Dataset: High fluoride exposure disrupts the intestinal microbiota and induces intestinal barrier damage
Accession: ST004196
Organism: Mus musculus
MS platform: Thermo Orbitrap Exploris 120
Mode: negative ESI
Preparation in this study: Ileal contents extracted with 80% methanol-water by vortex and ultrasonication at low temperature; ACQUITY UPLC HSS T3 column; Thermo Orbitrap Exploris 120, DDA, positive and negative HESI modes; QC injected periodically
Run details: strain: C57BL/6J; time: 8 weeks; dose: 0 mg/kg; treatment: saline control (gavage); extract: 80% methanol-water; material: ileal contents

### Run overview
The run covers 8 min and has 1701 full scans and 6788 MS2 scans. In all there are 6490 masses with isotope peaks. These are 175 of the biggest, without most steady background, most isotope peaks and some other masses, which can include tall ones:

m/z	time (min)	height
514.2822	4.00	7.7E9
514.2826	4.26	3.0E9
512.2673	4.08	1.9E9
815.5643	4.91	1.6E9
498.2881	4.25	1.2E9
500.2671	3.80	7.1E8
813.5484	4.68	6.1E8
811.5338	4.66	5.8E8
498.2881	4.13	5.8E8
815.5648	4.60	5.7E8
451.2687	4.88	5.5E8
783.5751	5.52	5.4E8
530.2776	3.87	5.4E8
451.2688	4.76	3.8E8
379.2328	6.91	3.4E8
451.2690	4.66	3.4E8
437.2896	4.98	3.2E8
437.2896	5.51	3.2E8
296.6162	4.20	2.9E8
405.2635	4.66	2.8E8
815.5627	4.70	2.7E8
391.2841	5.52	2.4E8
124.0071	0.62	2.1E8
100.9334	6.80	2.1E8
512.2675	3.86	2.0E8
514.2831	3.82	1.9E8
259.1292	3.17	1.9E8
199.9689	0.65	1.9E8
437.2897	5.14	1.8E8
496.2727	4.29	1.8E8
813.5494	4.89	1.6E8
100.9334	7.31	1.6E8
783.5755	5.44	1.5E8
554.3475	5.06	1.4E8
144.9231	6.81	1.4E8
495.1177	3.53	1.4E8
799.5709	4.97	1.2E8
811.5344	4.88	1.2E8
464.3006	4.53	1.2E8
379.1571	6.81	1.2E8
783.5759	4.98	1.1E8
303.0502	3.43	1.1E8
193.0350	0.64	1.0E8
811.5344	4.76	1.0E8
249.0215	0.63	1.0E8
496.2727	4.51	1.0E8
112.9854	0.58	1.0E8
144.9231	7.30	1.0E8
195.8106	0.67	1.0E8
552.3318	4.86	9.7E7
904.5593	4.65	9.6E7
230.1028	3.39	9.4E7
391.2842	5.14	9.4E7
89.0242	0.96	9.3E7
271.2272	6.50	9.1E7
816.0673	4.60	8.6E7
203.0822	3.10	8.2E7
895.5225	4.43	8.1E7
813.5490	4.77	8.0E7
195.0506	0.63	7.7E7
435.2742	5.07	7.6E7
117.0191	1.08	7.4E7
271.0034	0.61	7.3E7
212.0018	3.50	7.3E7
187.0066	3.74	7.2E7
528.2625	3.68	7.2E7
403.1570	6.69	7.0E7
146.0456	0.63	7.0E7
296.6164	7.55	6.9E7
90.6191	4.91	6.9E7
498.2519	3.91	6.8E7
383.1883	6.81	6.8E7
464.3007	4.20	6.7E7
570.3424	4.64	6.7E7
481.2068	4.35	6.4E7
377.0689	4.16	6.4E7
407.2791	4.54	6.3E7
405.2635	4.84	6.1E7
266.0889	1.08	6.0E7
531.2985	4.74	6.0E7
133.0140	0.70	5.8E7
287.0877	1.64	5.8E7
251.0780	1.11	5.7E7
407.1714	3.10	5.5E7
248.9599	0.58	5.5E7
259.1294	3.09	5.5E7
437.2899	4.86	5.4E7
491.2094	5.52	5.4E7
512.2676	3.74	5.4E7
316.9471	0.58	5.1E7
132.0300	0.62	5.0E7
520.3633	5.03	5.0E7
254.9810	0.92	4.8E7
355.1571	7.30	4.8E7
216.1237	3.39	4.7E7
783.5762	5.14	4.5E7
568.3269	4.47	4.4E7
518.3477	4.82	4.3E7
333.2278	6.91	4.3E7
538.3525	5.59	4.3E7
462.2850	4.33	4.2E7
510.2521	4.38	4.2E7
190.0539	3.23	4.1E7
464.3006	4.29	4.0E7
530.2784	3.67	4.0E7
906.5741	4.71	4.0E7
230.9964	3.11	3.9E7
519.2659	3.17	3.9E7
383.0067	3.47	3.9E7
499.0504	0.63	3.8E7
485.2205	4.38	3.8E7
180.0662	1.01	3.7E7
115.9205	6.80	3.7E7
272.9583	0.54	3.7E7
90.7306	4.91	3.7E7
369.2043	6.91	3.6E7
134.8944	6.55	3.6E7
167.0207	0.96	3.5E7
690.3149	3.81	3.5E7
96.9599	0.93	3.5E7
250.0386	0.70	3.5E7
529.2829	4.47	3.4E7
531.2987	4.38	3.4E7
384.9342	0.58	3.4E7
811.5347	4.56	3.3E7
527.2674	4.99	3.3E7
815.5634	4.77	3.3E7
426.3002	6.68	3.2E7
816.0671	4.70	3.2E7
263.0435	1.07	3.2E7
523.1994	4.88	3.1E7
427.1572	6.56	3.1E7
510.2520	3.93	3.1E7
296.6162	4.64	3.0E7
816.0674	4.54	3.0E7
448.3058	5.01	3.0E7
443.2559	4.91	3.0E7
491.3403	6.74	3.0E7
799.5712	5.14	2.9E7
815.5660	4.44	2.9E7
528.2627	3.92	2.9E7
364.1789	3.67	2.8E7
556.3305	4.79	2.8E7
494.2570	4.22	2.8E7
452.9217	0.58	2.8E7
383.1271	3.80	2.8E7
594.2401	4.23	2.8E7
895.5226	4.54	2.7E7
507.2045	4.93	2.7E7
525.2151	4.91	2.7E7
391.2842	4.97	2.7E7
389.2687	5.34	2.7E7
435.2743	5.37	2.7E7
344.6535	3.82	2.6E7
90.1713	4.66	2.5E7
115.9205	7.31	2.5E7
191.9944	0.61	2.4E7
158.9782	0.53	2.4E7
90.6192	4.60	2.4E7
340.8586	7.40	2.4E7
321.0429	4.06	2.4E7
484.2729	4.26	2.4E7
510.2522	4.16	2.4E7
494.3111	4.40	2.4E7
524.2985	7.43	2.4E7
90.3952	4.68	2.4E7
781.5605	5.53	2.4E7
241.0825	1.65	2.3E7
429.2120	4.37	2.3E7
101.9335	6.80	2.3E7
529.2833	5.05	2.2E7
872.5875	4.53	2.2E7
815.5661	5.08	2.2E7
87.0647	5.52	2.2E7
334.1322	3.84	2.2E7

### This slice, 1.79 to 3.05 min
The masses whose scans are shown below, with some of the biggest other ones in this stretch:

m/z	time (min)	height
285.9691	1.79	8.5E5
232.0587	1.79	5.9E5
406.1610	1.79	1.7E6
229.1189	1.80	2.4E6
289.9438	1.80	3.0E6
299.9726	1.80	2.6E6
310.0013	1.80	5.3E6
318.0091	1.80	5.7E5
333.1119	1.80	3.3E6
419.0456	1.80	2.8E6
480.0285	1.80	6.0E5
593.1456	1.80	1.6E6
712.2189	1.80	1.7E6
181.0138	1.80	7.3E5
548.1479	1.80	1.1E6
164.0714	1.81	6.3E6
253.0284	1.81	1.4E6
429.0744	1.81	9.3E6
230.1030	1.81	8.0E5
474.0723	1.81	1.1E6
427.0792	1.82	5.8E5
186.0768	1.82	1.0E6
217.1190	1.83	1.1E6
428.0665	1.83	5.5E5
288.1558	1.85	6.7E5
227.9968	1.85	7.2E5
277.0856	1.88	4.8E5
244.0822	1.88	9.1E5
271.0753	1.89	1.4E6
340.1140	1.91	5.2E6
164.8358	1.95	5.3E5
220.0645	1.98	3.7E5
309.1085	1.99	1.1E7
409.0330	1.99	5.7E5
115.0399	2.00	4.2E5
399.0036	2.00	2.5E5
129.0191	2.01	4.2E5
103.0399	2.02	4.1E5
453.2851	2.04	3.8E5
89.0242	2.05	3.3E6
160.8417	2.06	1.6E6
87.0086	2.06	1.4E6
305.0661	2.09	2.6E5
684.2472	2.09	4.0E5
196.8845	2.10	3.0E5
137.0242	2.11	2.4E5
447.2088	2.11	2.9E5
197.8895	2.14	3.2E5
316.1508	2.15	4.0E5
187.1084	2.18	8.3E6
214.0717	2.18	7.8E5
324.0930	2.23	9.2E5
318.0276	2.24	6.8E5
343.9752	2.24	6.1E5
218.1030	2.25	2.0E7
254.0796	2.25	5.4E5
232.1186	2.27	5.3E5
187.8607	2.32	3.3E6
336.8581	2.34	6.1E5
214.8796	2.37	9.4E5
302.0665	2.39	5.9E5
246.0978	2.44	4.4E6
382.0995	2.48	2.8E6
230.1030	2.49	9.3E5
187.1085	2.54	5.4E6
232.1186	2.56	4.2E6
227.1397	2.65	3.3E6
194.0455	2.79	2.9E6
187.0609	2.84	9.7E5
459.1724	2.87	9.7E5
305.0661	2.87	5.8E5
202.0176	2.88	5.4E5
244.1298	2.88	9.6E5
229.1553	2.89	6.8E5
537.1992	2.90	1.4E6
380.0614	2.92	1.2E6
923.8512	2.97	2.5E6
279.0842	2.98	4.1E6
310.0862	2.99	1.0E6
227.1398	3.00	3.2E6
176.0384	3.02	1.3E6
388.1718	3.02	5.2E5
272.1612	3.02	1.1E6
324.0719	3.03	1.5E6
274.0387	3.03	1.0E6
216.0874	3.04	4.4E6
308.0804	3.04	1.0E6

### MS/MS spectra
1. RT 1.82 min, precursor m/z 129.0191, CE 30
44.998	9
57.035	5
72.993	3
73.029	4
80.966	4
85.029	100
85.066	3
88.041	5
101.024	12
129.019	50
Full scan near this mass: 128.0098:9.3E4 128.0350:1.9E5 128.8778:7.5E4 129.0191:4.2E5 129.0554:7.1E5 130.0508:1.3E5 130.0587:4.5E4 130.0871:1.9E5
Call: Fragments: 101.024 C4H5O3-, 85.029 C4H5O2-, 44.998 CHO2-. Likely formula C5H6O4 ([M-H]-, ion C5H5O4-).
Candidates for C5H6O4 [M-H]-, with the chance of each:
Citraconic acid, CC(=CC(=O)O)C(=O)O, p=0.17
2-methyl-3,4-dioxobutanoic acid, CC(C(=O)O)C(=O)C=O, p=0.07
O=C1CCC(C(=O)O)O1, p=0.04
2,5-dioxopentanoic acid, O=CCCC(=O)C(=O)O, p=0.04
something else, p=0.68

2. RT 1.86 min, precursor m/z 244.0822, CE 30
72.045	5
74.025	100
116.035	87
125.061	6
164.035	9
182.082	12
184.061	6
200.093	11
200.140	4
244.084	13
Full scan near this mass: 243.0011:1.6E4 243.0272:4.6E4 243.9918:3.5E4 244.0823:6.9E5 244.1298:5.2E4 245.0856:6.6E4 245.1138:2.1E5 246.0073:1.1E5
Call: Likely formula C10H15NO6 ([M-H]-, ion C10H14NO6-). Likely class: Carboxylic acids and derivatives.

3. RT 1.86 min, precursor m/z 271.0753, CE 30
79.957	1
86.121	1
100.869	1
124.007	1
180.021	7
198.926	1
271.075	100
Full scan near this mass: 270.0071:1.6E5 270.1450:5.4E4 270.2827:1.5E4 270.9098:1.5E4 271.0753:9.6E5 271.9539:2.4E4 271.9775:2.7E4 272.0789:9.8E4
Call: Likely formula C11H16N2O4S ([M-H]-, ion C11H15N2O4S-). Likely class: Carboxylic acids and derivatives.
Candidates for C11H16N2O4S [M-H]-, with the chance of each:
NC(Cc1ccccc1)C(=O)NCCS(=O)(=O)O (in silico), p=0.23
something else, p=0.77

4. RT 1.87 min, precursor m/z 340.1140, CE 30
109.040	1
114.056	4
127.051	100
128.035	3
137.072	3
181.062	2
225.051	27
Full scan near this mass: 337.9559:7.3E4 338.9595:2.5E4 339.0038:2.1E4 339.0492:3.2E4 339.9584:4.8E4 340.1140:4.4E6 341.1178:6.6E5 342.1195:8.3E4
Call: Assigned ions: 225.051 C9H9N2O5-, 127.051 C5H7N2O2-, 114.056 C5H8NO2-. Likely formula C14H19N3O7 ([M-H]-, ion C14H18N3O7-).
Candidates for C14H19N3O7 [M-H]-, with the chance of each:
O=C(O)CC(NC(=O)C1CCC(=O)N1)C(=O)N1CCCC1C(=O)O (in silico), p=0.23
something else, p=0.77

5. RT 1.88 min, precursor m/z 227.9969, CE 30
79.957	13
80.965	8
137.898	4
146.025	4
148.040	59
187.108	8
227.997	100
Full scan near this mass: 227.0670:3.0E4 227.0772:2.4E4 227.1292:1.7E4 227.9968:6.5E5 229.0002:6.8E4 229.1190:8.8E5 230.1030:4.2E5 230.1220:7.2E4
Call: Fragment formulas: 148.040 C8H6NO2-, 80.965 HO3S-. Likely formula C8H7NO5S ([M-H]-, ion C8H6NO5S-).
Candidates for C8H7NO5S [M-H]-, with the chance of each:
(2-oxo-1,3-dihydroindol-5-yl) hydrogen sulfate, O=C1Cc2cc(OS(=O)(=O)O)ccc2N1, p=0.24
(5-hydroxy-1H-indol-6-yl) hydrogen sulfate, O=S(=O)(O)Oc1cc2[nH]ccc2cc1O, p=0.06
5,6-dihydroxyindole-1-sulfonic acid, O=S(=O)(O)n1ccc2cc(O)c(O)cc21, p=0.05
something else, p=0.65

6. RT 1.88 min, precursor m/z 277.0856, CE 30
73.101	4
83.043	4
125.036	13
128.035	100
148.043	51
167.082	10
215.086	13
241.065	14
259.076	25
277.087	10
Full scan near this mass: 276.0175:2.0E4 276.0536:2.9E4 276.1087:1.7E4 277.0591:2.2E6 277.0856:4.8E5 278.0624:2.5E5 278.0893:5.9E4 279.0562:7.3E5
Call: Losses: C5H7NO3 (pyroglutamic acid) to 148.043. Putatively gamma-Glutamylmethionine (C10H18N2O5S, [M-H]-): CSCCC(NC(=O)CCC(N)C(=O)O)C(=O)O

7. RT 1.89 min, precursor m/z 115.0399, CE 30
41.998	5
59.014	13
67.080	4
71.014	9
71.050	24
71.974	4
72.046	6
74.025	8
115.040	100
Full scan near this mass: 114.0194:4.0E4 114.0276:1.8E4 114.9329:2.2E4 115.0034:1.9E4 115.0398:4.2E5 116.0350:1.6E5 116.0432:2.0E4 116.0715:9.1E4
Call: Assigned product ions: 71.050 C4H7O-, 71.014 C3H3O2-, 59.014 C2H3O2-. Ion formula C5H7O3-; adduct and structure open. Likely class: Fatty Acyls. Possibly formed in the source.

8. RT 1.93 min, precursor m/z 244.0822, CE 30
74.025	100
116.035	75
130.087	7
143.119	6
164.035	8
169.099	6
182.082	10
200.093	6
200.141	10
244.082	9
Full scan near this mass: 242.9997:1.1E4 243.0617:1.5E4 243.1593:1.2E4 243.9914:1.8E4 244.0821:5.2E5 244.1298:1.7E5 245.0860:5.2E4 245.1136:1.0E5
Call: Likely formula C10H15NO6 ([M-H]-, ion C10H14NO6-). Likely class: Carboxylic acids and derivatives.

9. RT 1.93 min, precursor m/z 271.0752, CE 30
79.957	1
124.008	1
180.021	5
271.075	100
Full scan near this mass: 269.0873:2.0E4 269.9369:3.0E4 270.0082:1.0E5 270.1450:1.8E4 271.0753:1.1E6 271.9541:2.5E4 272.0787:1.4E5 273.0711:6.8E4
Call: Likely formula C11H16N2O4S ([M-H]-, ion C11H15N2O4S-). Likely class: Carboxylic acids and derivatives.
Candidates for C11H16N2O4S [M-H]-, with the chance of each:
NC(Cc1ccccc1)C(=O)NCCS(=O)(=O)O (in silico), p=0.23
something else, p=0.77

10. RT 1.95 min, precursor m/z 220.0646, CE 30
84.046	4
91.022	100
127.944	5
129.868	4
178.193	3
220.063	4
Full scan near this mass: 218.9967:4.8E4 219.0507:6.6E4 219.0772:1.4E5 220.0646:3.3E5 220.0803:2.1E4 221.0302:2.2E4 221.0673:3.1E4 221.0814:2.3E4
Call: Ion formula C8H14NO4S-; adduct and structure open.

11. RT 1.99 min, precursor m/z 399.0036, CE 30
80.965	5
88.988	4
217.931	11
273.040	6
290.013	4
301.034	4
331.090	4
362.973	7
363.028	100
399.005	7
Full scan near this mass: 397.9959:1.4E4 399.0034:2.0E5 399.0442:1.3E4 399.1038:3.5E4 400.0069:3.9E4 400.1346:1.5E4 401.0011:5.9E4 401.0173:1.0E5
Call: Ranked ion formulas (unconfirmed): C16H13ClO8P-, score 0.16. Losses from the precursor: HCl to 363.028.

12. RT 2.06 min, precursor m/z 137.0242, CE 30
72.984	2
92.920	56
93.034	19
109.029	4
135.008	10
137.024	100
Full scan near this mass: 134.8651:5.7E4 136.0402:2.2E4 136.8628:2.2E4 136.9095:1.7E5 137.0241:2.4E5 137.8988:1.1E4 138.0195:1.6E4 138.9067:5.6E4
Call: Ion formula C7H5O3-; adduct and structure open.

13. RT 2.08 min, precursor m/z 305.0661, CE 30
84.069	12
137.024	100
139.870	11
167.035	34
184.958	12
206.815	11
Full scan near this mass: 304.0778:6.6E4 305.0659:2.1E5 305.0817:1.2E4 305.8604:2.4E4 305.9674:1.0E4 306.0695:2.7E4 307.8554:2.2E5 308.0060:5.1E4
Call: Ion formula C15H13O7-; adduct and structure open.

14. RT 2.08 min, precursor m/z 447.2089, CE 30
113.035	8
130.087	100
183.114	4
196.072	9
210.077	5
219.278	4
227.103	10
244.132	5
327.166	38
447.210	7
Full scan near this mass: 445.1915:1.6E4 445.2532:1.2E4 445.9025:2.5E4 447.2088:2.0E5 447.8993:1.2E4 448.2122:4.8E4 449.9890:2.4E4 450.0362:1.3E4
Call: Assigned product ions: 227.103 C10H15N2O4-, 196.072 C8H10N3O3-, 130.087 C6H12NO2-, 113.035 C4H5N2O2-. Likely formula C18H32N4O9 ([M-H]-, ion C18H31N4O9-).
Candidates for C18H32N4O9 [M-H]-, with the chance of each:
CC(=O)NC1C(NC(=O)CC(N)C(=O)NC(CC(C)C)C(=O)O)OC(CO)C(O)C1O (in silico), p=0.09
CCC(C)C(NC(=O)C(N)CC(=O)NC1OC(CO)C(O)C(O)C1NC(C)=O)C(=O)O (in silico), p=0.04
something else, p=0.87

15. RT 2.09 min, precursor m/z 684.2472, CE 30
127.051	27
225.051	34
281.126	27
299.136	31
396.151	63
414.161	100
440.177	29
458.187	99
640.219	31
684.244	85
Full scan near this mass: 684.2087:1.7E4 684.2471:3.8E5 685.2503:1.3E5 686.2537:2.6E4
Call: No confident match or formula.

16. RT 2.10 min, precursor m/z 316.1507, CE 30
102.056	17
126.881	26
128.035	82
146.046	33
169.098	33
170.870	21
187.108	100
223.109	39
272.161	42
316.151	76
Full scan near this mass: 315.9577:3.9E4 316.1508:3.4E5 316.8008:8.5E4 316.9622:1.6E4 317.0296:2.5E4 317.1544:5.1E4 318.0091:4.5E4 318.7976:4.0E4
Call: Fragments: 272.161 C12H22N3O4-, 223.109 C11H15N2O3-, 187.108 C8H15N2O3-, 128.035 C5H6NO3-. Ion formula C13H22N3O6-; adduct and structure open.

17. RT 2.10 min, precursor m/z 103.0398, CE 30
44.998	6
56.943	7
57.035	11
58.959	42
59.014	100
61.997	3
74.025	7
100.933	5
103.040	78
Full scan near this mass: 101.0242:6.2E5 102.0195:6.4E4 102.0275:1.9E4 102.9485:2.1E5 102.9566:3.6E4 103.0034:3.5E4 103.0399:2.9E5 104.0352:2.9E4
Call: Ion formula C4H7O3-; adduct and structure open.

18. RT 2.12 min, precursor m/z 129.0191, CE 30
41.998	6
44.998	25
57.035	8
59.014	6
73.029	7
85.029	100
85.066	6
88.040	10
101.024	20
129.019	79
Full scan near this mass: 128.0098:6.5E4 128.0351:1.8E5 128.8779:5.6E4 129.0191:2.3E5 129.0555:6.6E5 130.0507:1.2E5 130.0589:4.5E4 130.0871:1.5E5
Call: Likely formula C5H6O4 ([M-H]-, ion C5H5O4-).
Candidates for C5H6O4 [M-H]-, with the chance of each:
Citraconic acid, CC(=CC(=O)O)C(=O)O, p=0.33
2-methyl-3,4-dioxobutanoic acid, CC(C(=O)O)C(=O)C=O, p=0.07
O=C1CCC(C(=O)O)O1, p=0.04
2,5-dioxopentanoic acid, O=CCCC(=O)C(=O)O, p=0.04
something else, p=0.52

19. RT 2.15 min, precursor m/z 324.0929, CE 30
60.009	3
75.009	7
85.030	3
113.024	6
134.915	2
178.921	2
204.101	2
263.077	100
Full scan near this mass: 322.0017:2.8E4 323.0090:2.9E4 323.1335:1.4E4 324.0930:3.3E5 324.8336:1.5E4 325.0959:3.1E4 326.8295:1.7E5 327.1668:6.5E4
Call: Fragments: 263.077 C10H15O8-, 113.024 C5H5O3-, 75.009 C2H3O3-. Best ion formula, uncertain: C11H18NO10-.

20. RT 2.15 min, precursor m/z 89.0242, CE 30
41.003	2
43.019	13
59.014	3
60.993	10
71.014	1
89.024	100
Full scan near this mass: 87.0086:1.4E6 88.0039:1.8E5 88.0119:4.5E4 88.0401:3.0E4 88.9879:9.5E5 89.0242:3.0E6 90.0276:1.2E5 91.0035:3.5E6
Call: Ion formula C3H5O3-; adduct and structure open.

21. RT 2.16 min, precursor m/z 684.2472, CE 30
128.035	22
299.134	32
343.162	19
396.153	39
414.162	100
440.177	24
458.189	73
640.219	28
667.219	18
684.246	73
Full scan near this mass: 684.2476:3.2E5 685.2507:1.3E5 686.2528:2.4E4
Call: Precursor ion composition C28H37ClF2N9O7-; no structure assigned.

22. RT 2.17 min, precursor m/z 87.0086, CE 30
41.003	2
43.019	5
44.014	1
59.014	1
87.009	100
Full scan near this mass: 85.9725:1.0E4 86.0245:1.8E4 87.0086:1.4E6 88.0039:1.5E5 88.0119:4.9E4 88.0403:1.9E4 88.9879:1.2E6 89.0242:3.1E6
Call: Assigned product ions: 59.014 C2H3O2-, 43.019 C2H3O-, 41.003 C2HO-. Ion formula C3H3O3-; adduct and structure open.

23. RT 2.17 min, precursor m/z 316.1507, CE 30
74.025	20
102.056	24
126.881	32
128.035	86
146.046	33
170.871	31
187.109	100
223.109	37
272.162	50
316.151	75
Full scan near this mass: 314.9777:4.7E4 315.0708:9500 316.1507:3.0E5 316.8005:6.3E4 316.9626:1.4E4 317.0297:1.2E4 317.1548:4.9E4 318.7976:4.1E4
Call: Ion formula C13H22N3O6-; adduct and structure open.

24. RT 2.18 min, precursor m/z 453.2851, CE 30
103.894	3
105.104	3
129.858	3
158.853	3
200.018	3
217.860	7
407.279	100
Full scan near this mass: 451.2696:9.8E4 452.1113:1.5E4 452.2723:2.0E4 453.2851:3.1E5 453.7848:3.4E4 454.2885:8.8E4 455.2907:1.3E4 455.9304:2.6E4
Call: Ion formula C25H41O7-; adduct and structure open.

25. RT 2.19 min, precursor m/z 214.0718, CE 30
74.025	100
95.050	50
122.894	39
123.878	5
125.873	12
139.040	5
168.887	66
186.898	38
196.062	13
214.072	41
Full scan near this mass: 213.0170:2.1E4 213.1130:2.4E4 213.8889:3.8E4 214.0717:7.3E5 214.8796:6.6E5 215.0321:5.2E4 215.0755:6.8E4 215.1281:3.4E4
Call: Likely formula C9H13NO5 ([M-H]-, ion C9H12NO5-). Likely class: Carboxylic acids and derivatives.

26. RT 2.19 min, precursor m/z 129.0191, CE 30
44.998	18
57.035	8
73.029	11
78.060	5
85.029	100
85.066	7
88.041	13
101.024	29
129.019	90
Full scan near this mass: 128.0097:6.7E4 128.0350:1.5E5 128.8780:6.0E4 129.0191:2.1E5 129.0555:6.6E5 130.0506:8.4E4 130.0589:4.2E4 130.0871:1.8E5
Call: Likely formula C5H6O4 ([M-H]-, ion C5H5O4-).
Candidates for C5H6O4 [M-H]-, with the chance of each:
Citraconic acid, CC(=CC(=O)O)C(=O)O, p=0.33
2-methyl-3,4-dioxobutanoic acid, CC(C(=O)O)C(=O)C=O, p=0.07
O=C1CCC(C(=O)O)O1, p=0.04
2,5-dioxopentanoic acid, O=CCCC(=O)C(=O)O, p=0.04
something else, p=0.52

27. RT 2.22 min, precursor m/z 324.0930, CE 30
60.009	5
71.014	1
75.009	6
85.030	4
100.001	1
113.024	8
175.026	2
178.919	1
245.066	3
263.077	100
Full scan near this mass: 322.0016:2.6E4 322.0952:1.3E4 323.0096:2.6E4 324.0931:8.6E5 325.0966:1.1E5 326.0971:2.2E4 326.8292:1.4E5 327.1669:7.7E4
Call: Best ion formula, uncertain: C11H18NO10-.

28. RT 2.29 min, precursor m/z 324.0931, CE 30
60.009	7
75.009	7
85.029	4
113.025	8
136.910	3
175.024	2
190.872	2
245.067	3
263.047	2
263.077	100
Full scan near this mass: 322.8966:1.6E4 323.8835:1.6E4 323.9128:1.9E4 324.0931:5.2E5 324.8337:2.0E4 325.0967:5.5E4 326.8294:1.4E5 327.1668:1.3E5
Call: Best ion formula, uncertain: C11H18NO10-.

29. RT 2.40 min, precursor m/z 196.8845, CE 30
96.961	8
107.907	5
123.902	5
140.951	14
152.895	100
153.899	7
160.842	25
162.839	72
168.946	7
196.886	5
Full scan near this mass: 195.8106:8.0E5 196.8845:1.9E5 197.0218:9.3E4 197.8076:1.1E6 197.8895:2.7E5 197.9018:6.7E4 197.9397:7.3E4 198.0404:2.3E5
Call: Likely inorganic or metal-containing ion. The spectrum may be mixed.

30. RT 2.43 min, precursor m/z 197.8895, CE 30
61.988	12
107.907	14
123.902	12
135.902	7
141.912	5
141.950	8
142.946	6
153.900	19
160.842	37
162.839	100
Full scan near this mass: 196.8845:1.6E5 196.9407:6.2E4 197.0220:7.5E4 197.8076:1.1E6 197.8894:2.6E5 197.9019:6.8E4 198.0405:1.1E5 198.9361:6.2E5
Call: Likely inorganic or metal-containing ion. The spectrum may be mixed.

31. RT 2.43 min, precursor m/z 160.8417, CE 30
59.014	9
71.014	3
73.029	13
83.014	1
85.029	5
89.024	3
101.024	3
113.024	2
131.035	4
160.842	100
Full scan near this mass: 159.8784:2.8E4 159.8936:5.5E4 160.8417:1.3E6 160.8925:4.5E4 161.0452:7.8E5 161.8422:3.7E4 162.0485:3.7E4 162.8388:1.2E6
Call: Not annotated.

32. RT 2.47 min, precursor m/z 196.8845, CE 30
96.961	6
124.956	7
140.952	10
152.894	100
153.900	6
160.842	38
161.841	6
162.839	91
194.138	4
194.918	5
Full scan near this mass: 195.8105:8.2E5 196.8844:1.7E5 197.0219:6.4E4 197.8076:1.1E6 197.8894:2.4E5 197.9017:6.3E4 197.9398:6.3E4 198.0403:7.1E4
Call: Likely inorganic or metal-containing ion. The spectrum may be mixed.

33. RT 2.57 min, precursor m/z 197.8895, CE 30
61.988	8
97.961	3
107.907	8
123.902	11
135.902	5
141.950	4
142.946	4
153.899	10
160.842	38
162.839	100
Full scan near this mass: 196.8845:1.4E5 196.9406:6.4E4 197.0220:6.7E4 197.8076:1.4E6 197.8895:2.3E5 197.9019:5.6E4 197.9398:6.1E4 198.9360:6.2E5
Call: Likely inorganic or metal-containing ion. The spectrum may be mixed.

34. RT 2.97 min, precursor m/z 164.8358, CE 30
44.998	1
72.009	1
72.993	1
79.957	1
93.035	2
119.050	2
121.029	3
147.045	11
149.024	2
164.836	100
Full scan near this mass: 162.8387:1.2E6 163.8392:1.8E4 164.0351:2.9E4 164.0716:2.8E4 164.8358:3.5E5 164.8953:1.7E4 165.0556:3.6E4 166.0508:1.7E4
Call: Not annotated.

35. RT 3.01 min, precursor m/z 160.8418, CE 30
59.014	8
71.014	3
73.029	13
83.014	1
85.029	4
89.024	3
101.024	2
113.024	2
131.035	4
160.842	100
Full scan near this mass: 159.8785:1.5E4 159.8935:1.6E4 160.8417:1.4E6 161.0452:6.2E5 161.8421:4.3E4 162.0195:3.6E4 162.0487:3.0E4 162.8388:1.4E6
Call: Not annotated.

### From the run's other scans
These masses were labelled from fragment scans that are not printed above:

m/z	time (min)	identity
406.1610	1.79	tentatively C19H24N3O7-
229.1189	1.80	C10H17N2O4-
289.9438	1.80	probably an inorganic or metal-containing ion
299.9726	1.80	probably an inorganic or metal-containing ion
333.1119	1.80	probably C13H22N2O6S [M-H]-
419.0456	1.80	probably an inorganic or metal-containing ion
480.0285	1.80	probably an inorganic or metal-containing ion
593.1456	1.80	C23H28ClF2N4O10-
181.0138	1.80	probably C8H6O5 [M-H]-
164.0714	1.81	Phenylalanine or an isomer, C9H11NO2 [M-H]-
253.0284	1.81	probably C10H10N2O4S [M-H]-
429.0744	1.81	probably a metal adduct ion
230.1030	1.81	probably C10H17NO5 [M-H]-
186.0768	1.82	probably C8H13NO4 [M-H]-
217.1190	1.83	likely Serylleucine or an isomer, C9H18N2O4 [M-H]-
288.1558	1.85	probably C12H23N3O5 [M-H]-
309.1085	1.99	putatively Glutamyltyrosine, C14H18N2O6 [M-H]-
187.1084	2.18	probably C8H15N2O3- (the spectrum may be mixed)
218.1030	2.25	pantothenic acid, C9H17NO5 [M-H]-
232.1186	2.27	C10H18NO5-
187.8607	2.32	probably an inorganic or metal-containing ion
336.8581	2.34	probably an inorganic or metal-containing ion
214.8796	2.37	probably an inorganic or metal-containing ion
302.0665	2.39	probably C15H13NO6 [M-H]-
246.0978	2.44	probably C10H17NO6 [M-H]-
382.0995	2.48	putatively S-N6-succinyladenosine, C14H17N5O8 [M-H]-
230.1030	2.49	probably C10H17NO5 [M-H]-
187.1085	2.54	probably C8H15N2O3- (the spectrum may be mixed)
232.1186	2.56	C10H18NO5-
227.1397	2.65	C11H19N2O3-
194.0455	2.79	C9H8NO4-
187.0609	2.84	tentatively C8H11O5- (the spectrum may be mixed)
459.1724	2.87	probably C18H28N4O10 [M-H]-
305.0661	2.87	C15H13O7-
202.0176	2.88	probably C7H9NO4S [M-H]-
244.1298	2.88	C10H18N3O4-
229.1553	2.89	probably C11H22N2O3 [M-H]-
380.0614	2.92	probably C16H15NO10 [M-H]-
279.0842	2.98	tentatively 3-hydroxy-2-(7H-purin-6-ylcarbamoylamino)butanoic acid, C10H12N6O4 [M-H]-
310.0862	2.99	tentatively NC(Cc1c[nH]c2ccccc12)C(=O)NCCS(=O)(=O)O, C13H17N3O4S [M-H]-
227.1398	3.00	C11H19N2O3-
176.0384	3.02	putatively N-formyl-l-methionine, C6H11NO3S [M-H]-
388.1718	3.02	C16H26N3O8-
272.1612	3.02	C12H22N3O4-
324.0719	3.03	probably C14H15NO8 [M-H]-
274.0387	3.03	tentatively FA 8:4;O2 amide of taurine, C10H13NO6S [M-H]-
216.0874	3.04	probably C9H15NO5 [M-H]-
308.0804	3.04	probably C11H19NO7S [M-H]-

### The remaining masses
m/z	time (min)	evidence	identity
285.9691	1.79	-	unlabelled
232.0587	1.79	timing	probably [M-H+HCOONa]- of the molecule that gives 164.0714 (Phenylalanine or an isomer)
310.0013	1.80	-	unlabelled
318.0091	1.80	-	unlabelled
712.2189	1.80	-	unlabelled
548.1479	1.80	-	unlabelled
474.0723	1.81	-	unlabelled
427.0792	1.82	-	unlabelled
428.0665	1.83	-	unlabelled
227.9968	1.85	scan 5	probably C8H7NO5S [M-H]-
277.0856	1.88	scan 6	putatively gamma-Glutamylmethionine, C10H18N2O5S [M-H]-
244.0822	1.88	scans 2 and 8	probably C10H15NO6 [M-H]-
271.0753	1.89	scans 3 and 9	probably C11H16N2O4S [M-H]-
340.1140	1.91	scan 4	probably C14H19N3O7 [M-H]-
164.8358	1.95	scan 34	unlabelled
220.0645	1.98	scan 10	C8H14NO4S-
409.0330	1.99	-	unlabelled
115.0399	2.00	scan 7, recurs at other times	C5H7O3- (perhaps background, or a peak's tail)
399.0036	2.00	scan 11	unlabelled
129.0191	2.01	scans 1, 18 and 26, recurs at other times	probably C5H6O4 [M-H]- (perhaps background, or a peak's tail)
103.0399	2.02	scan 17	C4H7O3-
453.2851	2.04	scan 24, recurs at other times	C25H41O7- (perhaps background, or a peak's tail)
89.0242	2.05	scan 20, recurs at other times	C3H5O3- (perhaps background, or a peak's tail)
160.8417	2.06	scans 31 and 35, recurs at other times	unlabelled (perhaps background, or a peak's tail)
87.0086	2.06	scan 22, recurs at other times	C3H3O3- (perhaps background, or a peak's tail)
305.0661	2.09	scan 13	C15H13O7-
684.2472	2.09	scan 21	C28H37ClF2N9O7-
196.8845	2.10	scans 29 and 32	probably an inorganic or metal-containing ion
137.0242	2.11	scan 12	probably C7H5O3-
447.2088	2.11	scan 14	probably C18H32N4O9 [M-H]-
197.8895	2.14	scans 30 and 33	probably an inorganic or metal-containing ion
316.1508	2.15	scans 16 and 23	C13H22N3O6-
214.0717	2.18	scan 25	probably C9H13NO5 [M-H]-
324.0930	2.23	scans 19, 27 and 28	tentatively C11H18NO10-
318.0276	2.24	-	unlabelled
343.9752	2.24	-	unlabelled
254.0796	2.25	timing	probably [M+Cl]- of the molecule that gives 218.1030 (pantothenic acid)
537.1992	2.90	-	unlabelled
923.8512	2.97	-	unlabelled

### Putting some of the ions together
- At 1.81 min, 2 masses probably come from one molecule, Phenylalanine or an isomer (C9H11NO2): 164.0714 [M-H]- and 232.0587 [M-H+HCOONa]-.
- At 2.25 min, 2 masses probably come from one molecule, pantothenic acid (C9H17NO5): 218.1030 [M-H]- and 254.0796 [M+Cl]-.